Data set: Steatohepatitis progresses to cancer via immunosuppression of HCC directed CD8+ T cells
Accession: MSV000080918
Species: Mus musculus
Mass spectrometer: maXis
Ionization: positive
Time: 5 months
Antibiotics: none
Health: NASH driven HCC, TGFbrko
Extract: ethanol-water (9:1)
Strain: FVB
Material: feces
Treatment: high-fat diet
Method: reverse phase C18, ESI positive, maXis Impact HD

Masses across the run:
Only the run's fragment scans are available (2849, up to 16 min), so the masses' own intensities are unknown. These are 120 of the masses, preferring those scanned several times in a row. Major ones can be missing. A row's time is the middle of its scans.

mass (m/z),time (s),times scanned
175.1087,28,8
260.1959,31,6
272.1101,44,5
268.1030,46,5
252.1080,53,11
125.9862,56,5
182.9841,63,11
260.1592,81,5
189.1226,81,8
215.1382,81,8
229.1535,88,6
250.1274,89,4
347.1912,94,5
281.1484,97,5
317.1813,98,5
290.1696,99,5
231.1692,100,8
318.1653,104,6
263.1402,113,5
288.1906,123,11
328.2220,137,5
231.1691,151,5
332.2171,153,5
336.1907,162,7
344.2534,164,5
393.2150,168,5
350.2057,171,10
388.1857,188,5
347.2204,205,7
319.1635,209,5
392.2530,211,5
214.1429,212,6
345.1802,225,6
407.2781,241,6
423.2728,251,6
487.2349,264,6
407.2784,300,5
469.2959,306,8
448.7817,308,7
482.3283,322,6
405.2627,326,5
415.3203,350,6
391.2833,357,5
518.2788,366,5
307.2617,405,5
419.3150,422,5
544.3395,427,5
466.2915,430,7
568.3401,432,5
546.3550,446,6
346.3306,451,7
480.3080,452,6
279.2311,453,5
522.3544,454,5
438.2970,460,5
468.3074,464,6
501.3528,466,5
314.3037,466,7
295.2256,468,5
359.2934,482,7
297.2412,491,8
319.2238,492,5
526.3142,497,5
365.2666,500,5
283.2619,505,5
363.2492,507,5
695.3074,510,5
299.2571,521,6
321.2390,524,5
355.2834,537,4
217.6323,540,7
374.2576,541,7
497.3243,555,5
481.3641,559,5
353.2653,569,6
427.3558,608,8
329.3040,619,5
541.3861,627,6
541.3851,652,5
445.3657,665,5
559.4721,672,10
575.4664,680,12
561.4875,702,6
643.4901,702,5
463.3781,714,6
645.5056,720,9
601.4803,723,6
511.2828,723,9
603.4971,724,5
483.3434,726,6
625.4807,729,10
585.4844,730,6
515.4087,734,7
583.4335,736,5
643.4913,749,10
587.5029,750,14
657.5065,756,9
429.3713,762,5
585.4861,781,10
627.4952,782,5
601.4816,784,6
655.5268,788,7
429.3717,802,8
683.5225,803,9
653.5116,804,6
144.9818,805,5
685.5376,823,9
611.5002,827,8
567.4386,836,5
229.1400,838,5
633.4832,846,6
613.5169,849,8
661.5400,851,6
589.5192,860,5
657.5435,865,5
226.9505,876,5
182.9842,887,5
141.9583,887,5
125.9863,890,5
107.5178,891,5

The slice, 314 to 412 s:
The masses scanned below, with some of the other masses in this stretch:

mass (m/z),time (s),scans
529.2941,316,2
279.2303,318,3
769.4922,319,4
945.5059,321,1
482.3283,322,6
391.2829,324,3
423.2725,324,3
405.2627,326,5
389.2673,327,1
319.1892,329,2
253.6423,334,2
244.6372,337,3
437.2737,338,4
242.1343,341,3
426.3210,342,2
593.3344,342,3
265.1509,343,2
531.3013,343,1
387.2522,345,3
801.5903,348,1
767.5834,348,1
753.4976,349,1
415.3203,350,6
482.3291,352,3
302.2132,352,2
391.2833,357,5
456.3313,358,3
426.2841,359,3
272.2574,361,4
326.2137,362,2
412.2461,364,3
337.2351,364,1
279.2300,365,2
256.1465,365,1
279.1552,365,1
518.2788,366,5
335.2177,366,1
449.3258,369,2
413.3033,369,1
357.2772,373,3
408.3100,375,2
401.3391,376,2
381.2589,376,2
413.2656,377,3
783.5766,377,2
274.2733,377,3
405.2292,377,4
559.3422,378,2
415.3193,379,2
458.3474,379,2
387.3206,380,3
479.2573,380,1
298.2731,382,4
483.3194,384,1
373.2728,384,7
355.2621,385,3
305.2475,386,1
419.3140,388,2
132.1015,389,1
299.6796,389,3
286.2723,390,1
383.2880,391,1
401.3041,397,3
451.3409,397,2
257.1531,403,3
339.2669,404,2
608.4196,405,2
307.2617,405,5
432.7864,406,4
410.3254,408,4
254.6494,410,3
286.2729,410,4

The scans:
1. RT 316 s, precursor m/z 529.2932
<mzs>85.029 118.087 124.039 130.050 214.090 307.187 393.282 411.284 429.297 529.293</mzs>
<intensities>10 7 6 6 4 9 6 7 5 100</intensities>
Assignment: By mass alone: 130.050 C5H8NO3+, 118.087 C5H12NO2+, 85.029 C4H5O2+.

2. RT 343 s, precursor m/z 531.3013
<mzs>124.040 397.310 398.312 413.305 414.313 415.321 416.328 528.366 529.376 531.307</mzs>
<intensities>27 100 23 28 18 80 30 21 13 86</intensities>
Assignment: By mass alone: 124.040 C6H6NO2+.

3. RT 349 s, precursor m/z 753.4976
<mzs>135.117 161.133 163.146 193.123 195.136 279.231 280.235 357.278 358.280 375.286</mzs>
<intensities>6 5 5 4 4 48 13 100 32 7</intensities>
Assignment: By mass alone: 161.133 C12H17+, 135.117 C10H15+.

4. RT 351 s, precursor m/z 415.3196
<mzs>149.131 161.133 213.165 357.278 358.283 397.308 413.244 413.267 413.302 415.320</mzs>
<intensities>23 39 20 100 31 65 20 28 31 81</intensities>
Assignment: The ion is C27H43O3+. Likely class: Steroids and steroid derivatives.
Peak assignments: 161.133 C12H17+; 213.165 C16H21+; 357.278 C24H37O2+ loss of C3H6O; 397.308 C27H41O2+ loss of H2O; 415.320 precursor

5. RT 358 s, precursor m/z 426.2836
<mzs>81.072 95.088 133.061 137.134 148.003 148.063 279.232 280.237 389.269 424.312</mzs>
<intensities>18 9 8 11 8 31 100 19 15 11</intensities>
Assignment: Tentative composition C23H40NO6+.

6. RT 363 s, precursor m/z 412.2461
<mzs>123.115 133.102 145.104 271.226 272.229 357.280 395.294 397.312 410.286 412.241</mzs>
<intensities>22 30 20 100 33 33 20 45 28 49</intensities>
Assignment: Fragments are those of a lysophosphatidylethanolamine. Mass fits LPE 13:0, C18H38NO7P, as [M+H]+.
Peak assignments: 133.102 C10H13+; 271.226 C16H31O3+; 412.241 precursor

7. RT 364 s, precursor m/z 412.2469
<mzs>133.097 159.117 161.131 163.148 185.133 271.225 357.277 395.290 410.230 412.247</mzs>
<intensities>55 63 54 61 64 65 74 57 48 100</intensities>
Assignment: Level 3: LPE 13:0 | C18H38NO7P | [M+H]+. Branching and the place of the chain on the backbone are not determined.
Peak assignments: 159.117 C12H15+; 163.148 C12H19+; 185.133 C14H17+; 412.247 precursor

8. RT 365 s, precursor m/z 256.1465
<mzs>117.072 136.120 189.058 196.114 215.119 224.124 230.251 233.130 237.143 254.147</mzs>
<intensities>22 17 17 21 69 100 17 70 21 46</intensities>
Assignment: No annotation.

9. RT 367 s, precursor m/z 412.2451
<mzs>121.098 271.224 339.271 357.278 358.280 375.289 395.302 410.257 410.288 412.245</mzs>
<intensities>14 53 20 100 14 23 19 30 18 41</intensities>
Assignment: The ion is C18H39NO7P+. This scan alone may not settle the call. Some main peaks are unassigned, so the spectrum may be mixed.

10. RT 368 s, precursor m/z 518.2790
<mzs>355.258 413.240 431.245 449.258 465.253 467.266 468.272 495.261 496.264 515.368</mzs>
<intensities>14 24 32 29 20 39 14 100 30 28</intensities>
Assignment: Not annotated.

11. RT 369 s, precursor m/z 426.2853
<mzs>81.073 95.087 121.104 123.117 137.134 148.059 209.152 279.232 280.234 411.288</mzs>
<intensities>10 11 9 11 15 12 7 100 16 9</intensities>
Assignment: Tentative composition C23H40NO6+.
Peak assignments: 123.117 C9H15+; 279.232 C18H31O2+

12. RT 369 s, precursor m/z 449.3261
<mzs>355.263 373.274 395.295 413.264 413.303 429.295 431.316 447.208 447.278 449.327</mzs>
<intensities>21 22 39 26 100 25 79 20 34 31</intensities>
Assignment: The ion is C27H45O5+.
Peak assignments: 355.263 C24H35O2+; 373.274 C24H37O3+ loss of C3H8O2; 395.295 C27H39O2+ loss of 3 H2O; 413.303 C27H41O3+ loss of 2 H2O; 431.316 C27H43O4+ loss of H2O; 449.327 precursor

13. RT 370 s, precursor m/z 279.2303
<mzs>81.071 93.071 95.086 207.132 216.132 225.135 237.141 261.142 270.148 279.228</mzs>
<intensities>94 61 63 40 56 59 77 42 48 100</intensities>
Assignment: Unknown.

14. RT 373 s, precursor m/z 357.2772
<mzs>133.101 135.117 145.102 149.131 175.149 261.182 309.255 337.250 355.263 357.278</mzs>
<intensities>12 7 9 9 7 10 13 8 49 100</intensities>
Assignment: The ion is C24H37O2+.

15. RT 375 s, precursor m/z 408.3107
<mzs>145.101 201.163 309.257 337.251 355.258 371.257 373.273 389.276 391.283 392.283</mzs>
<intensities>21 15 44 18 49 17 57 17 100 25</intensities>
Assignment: [M+NH4]+ of C24H38O4; probably 12-Ketolithocholic acid, CC(CCC(=O)O)C1CCC2C3CCC4CC(O)CCC4(C)C3CC(=O)C12C or a near isomer.
Chance of each structure for C24H38O4 [M+NH4]+: 12-Ketolithocholic acid, CC(CCC(=O)O)C1CCC2C3CCC4CC(O)CCC4(C)C3CC(=O)C12C: 46%; 3a,7k-chenodeoxy-cholic-acid, CC(CCC(=O)O)C1CCC2C3C(=O)CC4CC(O)CCC4(C)C3CCC12C: 7%; 3beta-Hydroxy-11-oxo-5beta-cholan-24-oic Acid, CC(CCC(=O)O)C1CCC2C3CCC4CC(O)CCC4(C)C3C(=O)CC12C: 4%; CC(CCC(=O)O)C1CCC2C3CCC4CCCCC4(C)C3C(=O)C(O)C12C: 3%; other: 40%
Peak assignments: 145.101 C11H13+; 201.163 C15H21+; 309.257 C23H33+; 337.251 C24H33O+; 373.273 C24H37O3+ loss of H2O + NH3; 391.283 C24H39O4+ loss of NH3

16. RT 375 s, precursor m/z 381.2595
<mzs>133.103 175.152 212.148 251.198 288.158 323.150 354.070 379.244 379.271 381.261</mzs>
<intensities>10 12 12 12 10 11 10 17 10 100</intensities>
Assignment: Tentative composition C20H38NaO5+. This scan alone may not settle the call.

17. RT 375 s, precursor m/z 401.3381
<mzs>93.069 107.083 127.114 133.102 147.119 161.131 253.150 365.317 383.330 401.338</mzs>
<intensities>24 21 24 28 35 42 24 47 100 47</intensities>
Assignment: The ion is C27H45O2+. This scan alone may not settle the call.

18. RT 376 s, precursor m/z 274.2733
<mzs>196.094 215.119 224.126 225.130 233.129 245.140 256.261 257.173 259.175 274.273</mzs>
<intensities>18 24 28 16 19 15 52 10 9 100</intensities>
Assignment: Tentative composition C16H36NO2+.

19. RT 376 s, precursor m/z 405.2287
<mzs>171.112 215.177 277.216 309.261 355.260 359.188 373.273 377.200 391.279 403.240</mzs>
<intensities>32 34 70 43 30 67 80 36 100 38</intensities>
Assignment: Precursor loses C2H4 to 377.200, C2H6O to 359.188.

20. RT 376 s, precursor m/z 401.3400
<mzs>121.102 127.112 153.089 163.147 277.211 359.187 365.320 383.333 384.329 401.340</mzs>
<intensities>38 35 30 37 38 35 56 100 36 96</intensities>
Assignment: The ion is C27H45O2+. Some main peaks are unassigned, so the spectrum may be mixed.

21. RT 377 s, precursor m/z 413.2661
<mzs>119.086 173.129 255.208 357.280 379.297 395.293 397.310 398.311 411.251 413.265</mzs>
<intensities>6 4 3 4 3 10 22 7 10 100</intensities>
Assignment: Elutes with scan 15, and together they fit one molecule, C24H38O4, as [M+NH4]+ there and [M+Na]+ here. So this ion is probably C24H38NaO4+.

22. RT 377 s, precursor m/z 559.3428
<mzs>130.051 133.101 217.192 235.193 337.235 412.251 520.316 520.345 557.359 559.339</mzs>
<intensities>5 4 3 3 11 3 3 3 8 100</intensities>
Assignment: By mass alone: 133.101 C10H13+.

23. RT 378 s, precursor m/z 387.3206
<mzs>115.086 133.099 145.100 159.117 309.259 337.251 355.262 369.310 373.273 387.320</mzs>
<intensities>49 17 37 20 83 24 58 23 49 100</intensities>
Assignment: Tentative composition C21H43N2O4+. Some main peaks are unassigned, so the spectrum may be mixed.

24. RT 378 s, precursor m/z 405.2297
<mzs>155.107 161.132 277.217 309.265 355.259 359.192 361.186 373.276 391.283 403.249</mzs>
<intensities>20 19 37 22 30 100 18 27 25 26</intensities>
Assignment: Tentative composition C20H37O6S+. This ion alone may not settle the call.

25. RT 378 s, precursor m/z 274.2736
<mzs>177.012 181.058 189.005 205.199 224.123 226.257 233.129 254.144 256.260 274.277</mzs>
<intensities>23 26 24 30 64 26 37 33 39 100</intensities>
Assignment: Unassigned.

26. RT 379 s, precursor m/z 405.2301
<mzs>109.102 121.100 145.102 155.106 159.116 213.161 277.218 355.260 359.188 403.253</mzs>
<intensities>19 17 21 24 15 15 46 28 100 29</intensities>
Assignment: Tentative composition C20H37O6S+. This ion alone may not settle the call.
Peak assignments: 109.102 C8H13+; 155.106 C9H15O2+; 159.116 C12H15+; 277.218 C18H29O2+; 359.188 C18H31O5S+ loss of C2H6O

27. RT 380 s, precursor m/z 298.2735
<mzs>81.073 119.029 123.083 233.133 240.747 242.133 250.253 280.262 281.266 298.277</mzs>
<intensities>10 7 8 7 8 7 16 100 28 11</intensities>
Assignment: The ion is C18H36NO2+.
Peak assignments: 250.253 C17H32N+ loss of CH4O2; 280.262 C18H34NO+ loss of H2O; 298.277 precursor

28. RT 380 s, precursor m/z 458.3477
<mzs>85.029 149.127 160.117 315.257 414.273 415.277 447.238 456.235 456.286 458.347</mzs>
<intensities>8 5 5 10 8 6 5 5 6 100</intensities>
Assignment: Level 3: CAR 18:1;O2 | C25H47NO6 | [M+H]+.
Peak assignments: 85.029 C4H5O2+; 458.347 precursor

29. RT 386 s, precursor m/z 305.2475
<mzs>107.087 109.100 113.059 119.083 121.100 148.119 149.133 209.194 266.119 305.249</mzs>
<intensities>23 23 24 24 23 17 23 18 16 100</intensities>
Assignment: Tentative composition C20H33O2+. Some main peaks are unassigned, so the spectrum may be mixed.

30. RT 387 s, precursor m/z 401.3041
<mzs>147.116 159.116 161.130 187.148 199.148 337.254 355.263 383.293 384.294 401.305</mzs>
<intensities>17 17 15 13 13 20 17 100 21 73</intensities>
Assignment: The ion is C26H41O3+.
Peak assignments: 147.116 C11H15+; 159.116 C12H15+; 187.148 C14H19+; 199.148 C15H19+; 337.254 C24H33O+; 355.263 C24H35O2+ loss of C2H6O; 383.293 C26H39O2+ loss of H2O; 401.305 precursor

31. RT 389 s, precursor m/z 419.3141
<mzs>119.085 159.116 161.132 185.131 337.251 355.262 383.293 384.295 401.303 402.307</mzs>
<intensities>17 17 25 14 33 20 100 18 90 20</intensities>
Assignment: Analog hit: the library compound | COC(=O)CCC(C)C1CCC2C3CC(=O)C4CC(O)CCC4(C)C3CCC12C | [M+H]+ | delta +14.0157 | +CH2. Formula C26H42O4, [M+H]+. The formula is firmer than the structure.
Peak assignments: 119.085 C9H11+; 159.116 C12H15+; 161.132 C12H17+; 383.293 C26H39O2+ loss of 2 H2O; 401.303 C26H41O3+ loss of H2O

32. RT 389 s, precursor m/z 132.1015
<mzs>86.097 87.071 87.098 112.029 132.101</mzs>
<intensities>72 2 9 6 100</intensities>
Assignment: Likely formula C6H13NO2 ([M+H]+, ion C6H14NO2+).
Chance of each structure for C6H13NO2 [M+H]+: Leucine, CC(C)CC(N)C(=O)O: 45%; Isoleucine, CCC(C)C(N)C(=O)O: 9%; other: 46%
Peak assignments: 86.097 C5H12N+ loss of CH2O2; 132.101 precursor

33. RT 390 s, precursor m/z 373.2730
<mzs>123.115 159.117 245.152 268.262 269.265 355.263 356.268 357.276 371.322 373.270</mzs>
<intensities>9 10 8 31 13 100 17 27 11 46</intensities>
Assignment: The ion is C24H37O3+.
Peak assignments: 159.117 C12H15+; 355.263 C24H35O2+ loss of H2O; 373.270 precursor

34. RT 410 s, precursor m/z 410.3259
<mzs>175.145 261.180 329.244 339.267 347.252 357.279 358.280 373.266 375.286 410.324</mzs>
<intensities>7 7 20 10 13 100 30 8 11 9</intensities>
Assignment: The ion is C24H44NO4+.
Chance of each structure for C24H40O4 [M+NH4]+: Hyodeoxycholic acid, CC(CCC(=O)O)C1CCC2C3CC(O)C4CC(O)CCC4(C)C3CCC12C: 7%; Deoxycholic acid, CC(CCC(=O)O)C1CCC2C3CCC4CC(O)CCC4(C)C3CC(O)C12C: 5%; ChenoDeoxyCholic acid, CC(CCC(=O)O)C1CCC2C3C(O)CC4CC(O)CCC4(C)C3CCC12C: 4%; Isodeoxycholic acid, CC(CCC(=O)O)C1CCC2C3C(O)CC4CCCCC4(C)C3CC(O)C12C: 3%; other: 81%
Peak assignments: 339.267 C24H35O+; 357.279 C24H37O2+ loss of 2 H2O + NH3; 410.324 precursor

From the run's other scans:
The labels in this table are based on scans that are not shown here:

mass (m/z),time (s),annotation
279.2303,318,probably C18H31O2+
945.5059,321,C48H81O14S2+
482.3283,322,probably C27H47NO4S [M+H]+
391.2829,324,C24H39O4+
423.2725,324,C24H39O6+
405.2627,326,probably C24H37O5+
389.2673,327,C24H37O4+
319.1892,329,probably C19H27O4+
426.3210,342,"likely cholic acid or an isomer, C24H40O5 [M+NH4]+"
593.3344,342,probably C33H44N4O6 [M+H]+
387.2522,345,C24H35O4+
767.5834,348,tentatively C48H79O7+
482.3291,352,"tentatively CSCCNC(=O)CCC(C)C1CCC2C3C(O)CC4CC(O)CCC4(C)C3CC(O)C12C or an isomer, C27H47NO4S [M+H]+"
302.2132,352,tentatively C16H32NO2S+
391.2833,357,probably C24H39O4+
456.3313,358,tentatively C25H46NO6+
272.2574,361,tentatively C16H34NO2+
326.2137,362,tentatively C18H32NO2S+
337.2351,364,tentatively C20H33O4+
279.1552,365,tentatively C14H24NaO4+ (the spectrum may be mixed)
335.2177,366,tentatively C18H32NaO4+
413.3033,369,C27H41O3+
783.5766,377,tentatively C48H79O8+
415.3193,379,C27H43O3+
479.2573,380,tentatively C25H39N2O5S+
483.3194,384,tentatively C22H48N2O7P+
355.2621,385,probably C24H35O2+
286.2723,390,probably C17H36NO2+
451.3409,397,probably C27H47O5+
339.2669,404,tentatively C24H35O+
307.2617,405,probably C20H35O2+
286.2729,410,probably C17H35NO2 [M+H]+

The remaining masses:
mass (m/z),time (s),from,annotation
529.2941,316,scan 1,no label
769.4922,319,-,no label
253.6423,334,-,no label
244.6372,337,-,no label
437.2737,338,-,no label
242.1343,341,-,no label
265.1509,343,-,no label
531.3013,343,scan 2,no label
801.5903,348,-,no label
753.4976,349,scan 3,no label
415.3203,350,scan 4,C27H43O3+
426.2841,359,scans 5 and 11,tentatively C23H40NO6+
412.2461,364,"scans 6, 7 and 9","LPE 13:0, C18H38NO7P [M+H]+"
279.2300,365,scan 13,no label
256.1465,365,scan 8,no label
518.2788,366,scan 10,no label
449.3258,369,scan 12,C27H45O5+
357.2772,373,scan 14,probably C24H37O2+
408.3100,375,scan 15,"likely 12-Ketolithocholic acid or an isomer, C24H38O4 [M+NH4]+"
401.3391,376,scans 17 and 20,probably C27H45O2+
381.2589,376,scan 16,tentatively C20H38NaO5+
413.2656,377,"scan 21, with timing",probably [M+Na]+ of the molecule that gives 408.3100 (likely 12-Ketolithocholic acid or an isomer)
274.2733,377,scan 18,tentatively C16H36NO2+
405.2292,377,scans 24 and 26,tentatively C20H37O6S+
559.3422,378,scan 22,no label
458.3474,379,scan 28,"CAR 18:1;O2, C25H47NO6 [M+H]+"
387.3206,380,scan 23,tentatively C21H43N2O4+ (the spectrum may be mixed)
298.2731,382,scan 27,C18H36NO2+
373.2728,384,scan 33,C24H37O3+
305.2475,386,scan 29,tentatively C20H33O2+ (the spectrum may be mixed)
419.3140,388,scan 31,probably C26H42O4 [M+H]+
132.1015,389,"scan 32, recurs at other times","probably C6H13NO2 [M+H]+ (perhaps background, or a peak's tail)"
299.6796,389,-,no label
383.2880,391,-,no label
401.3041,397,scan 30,C26H41O3+
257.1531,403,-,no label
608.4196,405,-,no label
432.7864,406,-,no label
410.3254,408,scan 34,C24H44NO4+
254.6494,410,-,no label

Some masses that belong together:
- At 375 s, 2 masses probably come from one molecule, likely 12-Ketolithocholic acid or an isomer (C24H38O4): 408.3100 [M+NH4]+ and 413.2656 [M+Na]+.